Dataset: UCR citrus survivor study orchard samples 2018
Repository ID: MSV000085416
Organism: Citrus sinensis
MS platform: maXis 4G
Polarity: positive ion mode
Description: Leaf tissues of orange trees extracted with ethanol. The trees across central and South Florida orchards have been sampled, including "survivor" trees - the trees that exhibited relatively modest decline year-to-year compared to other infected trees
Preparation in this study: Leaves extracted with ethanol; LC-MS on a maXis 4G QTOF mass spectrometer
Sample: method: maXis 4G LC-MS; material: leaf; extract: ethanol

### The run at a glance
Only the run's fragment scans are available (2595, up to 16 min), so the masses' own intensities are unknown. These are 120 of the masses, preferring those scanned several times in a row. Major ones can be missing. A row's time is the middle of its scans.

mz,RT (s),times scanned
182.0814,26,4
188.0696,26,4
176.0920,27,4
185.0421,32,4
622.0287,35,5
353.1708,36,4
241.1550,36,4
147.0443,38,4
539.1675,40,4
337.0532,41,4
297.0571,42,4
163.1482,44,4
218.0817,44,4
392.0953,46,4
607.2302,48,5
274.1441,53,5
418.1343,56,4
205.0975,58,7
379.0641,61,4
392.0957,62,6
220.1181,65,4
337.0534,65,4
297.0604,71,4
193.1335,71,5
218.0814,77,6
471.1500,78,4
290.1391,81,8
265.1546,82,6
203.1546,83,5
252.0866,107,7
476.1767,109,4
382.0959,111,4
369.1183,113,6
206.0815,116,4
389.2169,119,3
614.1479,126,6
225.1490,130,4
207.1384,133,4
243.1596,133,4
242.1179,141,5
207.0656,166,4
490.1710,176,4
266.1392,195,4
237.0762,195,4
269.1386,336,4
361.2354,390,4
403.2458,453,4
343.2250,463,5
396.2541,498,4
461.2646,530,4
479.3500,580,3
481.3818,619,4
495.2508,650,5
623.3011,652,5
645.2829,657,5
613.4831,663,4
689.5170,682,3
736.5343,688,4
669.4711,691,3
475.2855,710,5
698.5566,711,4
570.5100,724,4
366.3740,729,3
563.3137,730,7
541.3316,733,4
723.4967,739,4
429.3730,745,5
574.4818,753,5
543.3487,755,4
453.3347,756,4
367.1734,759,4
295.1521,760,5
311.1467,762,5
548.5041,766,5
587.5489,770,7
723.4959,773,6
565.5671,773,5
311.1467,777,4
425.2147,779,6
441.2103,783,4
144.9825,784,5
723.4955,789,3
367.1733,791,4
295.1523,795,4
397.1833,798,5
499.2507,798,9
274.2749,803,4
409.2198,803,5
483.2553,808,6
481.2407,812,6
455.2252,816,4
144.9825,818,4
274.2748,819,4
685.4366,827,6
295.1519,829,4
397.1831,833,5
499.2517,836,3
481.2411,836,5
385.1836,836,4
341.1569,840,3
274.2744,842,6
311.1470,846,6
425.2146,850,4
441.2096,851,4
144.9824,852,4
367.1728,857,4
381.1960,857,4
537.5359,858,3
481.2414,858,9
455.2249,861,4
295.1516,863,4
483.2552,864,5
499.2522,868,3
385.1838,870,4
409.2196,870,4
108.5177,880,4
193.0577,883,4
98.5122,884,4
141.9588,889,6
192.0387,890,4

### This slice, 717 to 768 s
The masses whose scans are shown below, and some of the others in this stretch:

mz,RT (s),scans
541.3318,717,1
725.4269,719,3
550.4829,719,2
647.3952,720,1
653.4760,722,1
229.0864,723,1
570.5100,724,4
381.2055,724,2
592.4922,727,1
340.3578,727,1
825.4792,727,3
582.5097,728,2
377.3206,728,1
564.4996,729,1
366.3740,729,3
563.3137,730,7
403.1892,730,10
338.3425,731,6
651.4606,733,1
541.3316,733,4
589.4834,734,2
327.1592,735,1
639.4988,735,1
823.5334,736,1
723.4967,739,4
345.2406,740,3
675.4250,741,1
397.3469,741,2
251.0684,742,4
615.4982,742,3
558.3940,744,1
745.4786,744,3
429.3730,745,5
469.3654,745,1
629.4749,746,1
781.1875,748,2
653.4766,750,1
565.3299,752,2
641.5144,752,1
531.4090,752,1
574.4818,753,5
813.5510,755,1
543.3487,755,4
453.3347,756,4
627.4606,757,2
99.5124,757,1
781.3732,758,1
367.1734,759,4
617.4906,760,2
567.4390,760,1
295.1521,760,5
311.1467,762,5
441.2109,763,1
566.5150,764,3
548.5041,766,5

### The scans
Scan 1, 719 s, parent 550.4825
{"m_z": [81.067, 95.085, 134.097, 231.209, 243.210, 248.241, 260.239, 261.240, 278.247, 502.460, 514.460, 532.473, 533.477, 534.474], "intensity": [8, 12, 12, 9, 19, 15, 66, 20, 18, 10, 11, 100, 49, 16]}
Likely formula C34H63NO4 ([M+H]+, ion C34H64NO4+). (p = 0.97). Class: Fatty Acyls.
Assigned peaks: 95.085 C7H11+; 134.097 C9H12N+; 260.239 C18H30N+; 532.473 C34H62NO3+ (loss of H2O)

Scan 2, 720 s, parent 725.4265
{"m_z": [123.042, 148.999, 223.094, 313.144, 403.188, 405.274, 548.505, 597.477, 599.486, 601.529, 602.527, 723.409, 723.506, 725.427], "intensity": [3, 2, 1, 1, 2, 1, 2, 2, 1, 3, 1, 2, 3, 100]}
Tentative composition C42H61O10+. A better scan would help confirm this.

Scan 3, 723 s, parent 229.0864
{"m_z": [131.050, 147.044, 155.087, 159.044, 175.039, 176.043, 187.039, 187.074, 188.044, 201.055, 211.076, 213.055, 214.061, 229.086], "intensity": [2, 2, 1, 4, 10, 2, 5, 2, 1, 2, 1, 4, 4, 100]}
Composition C14H13O3+; not identified further. (p = 1.00).
Assigned peaks: 131.050 C9H7O+ (loss of C5H6O2); 147.044 C9H7O2+ (loss of C5H6O); 155.087 C12H11+ (loss of C2H2O3); 159.044 C10H7O2+ (loss of C4H6O); 175.039 C10H7O3+ (loss of C4H6); 187.039 C11H7O3+ (loss of C3H6); 201.055 C12H9O3+ (loss of C2H4); 211.076 C14H11O2+ (loss of H2O); 213.055 C13H9O3+ (loss of CH4); 229.086 precursor

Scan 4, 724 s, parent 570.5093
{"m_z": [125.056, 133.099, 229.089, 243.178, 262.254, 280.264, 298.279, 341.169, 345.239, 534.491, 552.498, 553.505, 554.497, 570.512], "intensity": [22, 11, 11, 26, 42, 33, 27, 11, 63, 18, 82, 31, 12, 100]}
Tentatively the lipid Cer 34:1;O4 (C34H67NO5, [M+H]+). (p = 0.58).
Assigned peaks: 262.254 C18H32N+; 280.264 C18H34NO+; 534.491 C34H64NO3+ (loss of 2 H2O); 552.498 C34H66NO4+ (loss of H2O); 570.512 precursor

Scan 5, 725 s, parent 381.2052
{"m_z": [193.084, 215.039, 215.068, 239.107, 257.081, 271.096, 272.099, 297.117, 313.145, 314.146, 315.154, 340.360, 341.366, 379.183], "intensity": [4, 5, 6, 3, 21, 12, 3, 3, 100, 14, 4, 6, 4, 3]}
Tentative composition C22H30NaO4+. A better scan would help confirm this.

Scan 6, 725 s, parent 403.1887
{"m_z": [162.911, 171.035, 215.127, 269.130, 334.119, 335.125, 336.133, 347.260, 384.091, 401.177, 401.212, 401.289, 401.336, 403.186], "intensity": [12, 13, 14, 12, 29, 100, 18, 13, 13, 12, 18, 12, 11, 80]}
Tentative composition C24H28NaO4+. (p = 0.52).
Assigned peaks: 215.127 C11H19O4+; 334.119 C19H19NaO4+•; 335.125 C19H20NaO4+ (loss of C5H8); 336.133 C19H21NaO4+•; 403.186 precursor

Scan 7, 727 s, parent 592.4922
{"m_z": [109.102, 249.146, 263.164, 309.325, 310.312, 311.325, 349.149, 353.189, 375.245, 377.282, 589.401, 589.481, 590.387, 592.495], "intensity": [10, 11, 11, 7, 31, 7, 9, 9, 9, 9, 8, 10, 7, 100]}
Comes out with scan 4, and together they fit one molecule, C34H67NO5, as [M+H]+ there and [M+Na]+ here. The ion is then C34H67NNaO5+.

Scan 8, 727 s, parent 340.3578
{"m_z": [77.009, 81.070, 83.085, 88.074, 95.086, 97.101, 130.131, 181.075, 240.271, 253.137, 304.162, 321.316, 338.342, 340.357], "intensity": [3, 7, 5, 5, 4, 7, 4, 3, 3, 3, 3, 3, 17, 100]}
Tentative composition C22H46NO+.

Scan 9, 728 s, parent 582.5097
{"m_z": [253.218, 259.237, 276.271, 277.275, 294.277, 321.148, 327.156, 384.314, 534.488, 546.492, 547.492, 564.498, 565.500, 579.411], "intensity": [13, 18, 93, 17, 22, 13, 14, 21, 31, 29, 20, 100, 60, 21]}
Composition C35H68NO5+; not identified further. A better scan would help confirm this.

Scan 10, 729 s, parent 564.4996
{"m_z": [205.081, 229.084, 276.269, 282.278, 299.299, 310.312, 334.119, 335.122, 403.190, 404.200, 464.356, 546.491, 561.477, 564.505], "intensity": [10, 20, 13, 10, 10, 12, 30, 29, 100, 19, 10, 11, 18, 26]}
Tentative composition C35H66NO4+.

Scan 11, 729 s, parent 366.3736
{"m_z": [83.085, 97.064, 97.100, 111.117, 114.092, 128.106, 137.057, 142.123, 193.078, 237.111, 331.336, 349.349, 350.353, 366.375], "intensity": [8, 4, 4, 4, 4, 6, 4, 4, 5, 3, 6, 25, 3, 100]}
Composition C24H48NO+; not identified further.

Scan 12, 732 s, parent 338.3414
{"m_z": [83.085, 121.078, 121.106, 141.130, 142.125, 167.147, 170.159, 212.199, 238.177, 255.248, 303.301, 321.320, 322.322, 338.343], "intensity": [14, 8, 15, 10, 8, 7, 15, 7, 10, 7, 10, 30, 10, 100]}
Composition C22H44NO+; not identified further. A better scan would help confirm this.

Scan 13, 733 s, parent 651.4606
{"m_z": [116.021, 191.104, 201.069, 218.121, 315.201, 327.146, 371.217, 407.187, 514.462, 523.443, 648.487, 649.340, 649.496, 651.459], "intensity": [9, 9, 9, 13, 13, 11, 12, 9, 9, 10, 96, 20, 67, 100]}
Tentative composition C39H64NaO6+. This ion alone may not settle the call. Much of the strong signal is not assigned to this ion.

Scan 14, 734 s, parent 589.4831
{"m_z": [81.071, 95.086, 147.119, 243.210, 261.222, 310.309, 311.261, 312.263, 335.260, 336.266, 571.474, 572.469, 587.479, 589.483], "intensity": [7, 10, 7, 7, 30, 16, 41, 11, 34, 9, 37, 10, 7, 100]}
Composition C37H65O5+; not identified further. A better scan would help confirm this.

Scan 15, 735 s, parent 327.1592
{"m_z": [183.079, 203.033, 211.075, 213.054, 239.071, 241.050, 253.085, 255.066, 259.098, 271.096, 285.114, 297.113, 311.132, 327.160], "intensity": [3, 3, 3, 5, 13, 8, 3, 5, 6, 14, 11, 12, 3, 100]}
Likely formula C20H22O4 ([M+H]+, ion C20H23O4+). (p = 0.98).
Ranked candidates for C20H22O4 [M+H]+: Dentatin, C=CC(C)(C)c1c2c(c(OC)c3ccc(=O)oc13)C=CC(C)(C)O2 0.29; C=CC(C)(C)c1c(OC)c2c(c3ccc(=O)oc13)OC(C)(C)C=C2 0.17; not listed 0.54
Assigned peaks: 203.033 C11H7O4+; 211.075 C14H11O2+; 213.054 C13H9O3+; 239.071 C15H11O3+ (loss of C5H12O); 241.050 C14H9O4+ (loss of C6H14); 253.085 C16H13O3+ (loss of C4H10O); 255.066 C15H11O4+ (loss of C5H12); 259.098 C15H15O4+ (loss of C5H8); 271.096 C16H15O4+ (loss of C4H8); 297.113 C18H17O4+ (loss of C2H6); 327.160 precursor

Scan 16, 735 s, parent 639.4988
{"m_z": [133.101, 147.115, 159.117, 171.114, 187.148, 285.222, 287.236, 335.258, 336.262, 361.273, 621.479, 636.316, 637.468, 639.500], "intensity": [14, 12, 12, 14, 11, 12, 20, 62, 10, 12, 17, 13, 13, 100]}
Likely formula C41H66O5 ([M+H]+, ion C41H67O5+).

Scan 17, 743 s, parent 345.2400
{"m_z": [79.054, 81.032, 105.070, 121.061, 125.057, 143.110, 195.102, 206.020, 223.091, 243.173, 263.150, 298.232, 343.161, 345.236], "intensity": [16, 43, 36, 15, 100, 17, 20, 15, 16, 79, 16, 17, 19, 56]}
Fragments with one fitting formula: 105.070 C8H9+, 79.054 C6H7+. No formula scored well. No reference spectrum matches.

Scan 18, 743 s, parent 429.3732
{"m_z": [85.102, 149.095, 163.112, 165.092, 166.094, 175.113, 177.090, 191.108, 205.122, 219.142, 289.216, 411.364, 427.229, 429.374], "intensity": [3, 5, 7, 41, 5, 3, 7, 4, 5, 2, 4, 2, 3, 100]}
Composition C29H49O2+; not identified further. (p = 0.98).
Ranked candidates for C29H48O2 [M+H]+: Cc1c(C)c2c(c(C)c1O)CCC(C)(C=CCC(C)CCCC(C)CCCC(C)C)O2 0.26; not listed 0.74
Assigned peaks: 85.102 C6H13+; 163.112 C11H15O+; 165.092 C10H13O2+; 191.108 C12H15O2+; 289.216 C19H29O2+; 411.364 C29H47O+ (loss of H2O); 429.374 precursor

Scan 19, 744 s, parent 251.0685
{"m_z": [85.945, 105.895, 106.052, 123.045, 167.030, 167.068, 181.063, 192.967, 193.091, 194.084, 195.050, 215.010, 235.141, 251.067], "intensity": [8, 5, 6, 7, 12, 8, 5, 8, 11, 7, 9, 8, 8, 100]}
Composition C14H12NaO3+; not identified further. This ion alone may not settle the call.

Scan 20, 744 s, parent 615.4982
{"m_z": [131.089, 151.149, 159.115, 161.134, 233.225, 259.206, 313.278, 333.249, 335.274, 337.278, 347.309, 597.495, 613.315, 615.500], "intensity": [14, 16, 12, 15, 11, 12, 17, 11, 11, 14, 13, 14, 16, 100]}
Tentative composition C39H67O5+.

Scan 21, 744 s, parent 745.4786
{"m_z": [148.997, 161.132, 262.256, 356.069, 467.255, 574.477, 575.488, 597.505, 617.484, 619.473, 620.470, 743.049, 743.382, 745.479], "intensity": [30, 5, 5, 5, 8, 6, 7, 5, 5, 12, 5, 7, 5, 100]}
Tentative composition C41H71NaO8P+.

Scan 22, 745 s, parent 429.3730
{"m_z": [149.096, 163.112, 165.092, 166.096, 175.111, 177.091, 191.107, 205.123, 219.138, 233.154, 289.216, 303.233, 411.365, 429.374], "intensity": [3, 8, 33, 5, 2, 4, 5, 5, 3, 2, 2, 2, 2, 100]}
Composition C29H49O2+; not identified further. (p = 0.98).
Assigned peaks: 149.096 C10H13O+; 163.112 C11H15O+; 165.092 C10H13O2+; 175.111 C12H15O+; 177.091 C11H13O2+; 191.107 C12H15O2+; 205.123 C13H17O2+; 219.138 C14H19O2+; 233.154 C15H21O2+; 289.216 C19H29O2+; 303.233 C20H31O2+; 429.374 precursor

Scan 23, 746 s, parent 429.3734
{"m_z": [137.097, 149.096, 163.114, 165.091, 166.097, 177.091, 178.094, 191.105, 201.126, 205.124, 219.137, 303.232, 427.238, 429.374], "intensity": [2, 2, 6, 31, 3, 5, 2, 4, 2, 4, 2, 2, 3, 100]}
Composition C29H49O2+; not identified further. (p = 0.98).
Ranked candidates for C29H48O2 [M+H]+: Cc1c(C)c2c(c(C)c1O)CCC(C)(C=CCC(C)CCCC(C)CCCC(C)C)O2 0.26; not listed 0.74
Assigned peaks: 149.096 C10H13O+; 165.091 C10H13O2+; 177.091 C11H13O2+; 303.232 C20H31O2+; 429.374 precursor

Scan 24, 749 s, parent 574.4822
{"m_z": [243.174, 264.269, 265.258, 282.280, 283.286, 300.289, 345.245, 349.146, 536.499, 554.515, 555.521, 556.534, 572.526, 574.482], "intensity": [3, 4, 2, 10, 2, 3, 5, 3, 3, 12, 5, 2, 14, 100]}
Tentative composition C36H64NO4+. A better scan would help confirm this.

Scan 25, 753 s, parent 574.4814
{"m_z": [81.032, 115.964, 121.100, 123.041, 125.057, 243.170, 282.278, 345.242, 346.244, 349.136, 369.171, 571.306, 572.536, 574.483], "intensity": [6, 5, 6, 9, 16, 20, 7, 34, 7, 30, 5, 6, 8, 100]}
Tentative composition C36H64NO4+. A better scan would help confirm this.

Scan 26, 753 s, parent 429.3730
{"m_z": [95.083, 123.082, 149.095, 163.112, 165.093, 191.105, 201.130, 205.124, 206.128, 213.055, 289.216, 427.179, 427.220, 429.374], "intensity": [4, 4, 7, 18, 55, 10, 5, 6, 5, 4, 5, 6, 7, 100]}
Composition C29H49O2+; not identified further.

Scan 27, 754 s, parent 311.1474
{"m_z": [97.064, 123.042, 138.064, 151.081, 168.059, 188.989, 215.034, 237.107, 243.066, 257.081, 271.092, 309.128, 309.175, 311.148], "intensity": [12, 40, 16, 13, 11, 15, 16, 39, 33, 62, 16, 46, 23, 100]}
Tentative composition C14H24NaO6+. A better scan would help confirm this.

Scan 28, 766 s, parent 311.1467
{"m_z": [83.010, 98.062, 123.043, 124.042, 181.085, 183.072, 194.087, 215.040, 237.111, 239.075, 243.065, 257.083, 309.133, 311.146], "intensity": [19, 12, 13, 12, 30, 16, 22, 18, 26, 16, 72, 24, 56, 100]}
Tentative composition C14H24NaO6+. A better scan would help confirm this.

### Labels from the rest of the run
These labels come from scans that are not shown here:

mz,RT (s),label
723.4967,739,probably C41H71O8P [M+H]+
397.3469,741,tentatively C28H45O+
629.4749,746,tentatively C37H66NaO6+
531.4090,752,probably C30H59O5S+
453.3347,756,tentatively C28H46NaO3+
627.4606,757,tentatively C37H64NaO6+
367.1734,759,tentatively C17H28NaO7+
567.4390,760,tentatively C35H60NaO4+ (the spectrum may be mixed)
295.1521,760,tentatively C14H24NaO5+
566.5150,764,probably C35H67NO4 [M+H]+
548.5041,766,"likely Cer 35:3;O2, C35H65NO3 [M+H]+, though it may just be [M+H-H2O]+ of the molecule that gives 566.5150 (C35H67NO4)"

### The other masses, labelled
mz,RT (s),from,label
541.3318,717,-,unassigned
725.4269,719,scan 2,tentatively C42H61O10+
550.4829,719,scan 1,probably C34H63NO4 [M+H]+
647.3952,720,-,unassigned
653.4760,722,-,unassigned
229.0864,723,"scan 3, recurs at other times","C14H13O3+ (perhaps background, or a peak's tail)"
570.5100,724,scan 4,"tentatively Cer 34:1;O4, C34H67NO5 [M+H]+"
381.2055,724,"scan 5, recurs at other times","tentatively C22H30NaO4+ (perhaps background, or a peak's tail)"
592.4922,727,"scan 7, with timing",probably [M+Na]+ of the molecule that gives 570.5100 (tentatively Cer 34:1;O4)
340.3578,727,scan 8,tentatively C22H46NO+
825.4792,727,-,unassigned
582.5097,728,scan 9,probably C35H68NO5+
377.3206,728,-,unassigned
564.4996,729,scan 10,tentatively C35H66NO4+
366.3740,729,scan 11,probably C24H48NO+
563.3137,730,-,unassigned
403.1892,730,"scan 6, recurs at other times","tentatively C24H28NaO4+ (perhaps background, or a peak's tail)"
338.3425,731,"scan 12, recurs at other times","probably C22H44NO+ (perhaps background, or a peak's tail)"
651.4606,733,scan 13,tentatively C39H64NaO6+ (the spectrum may be mixed)
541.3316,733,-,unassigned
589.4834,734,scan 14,probably C37H65O5+
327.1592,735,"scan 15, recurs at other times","probably C20H22O4 [M+H]+ (perhaps background, or a peak's tail)"
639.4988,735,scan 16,probably C41H66O5 [M+H]+
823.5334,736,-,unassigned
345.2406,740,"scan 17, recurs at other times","unassigned (perhaps background, or a peak's tail)"
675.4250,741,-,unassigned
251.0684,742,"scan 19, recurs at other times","probably C14H12NaO3+ (perhaps background, or a peak's tail)"
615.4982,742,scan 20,tentatively C39H67O5+
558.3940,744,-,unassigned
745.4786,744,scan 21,tentatively C41H71NaO8P+
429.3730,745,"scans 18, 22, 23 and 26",C29H49O2+
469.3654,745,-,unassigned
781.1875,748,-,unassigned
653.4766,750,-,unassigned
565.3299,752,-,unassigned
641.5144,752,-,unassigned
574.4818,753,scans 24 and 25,tentatively C36H64NO4+
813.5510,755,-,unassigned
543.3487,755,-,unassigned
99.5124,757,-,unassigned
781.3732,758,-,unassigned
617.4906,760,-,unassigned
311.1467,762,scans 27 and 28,tentatively C14H24NaO6+
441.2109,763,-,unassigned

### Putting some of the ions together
- At 724 s, 2 masses probably come from one molecule, tentatively Cer 34:1;O4 (C34H67NO5): 570.5100 [M+H]+ and 592.4922 [M+Na]+.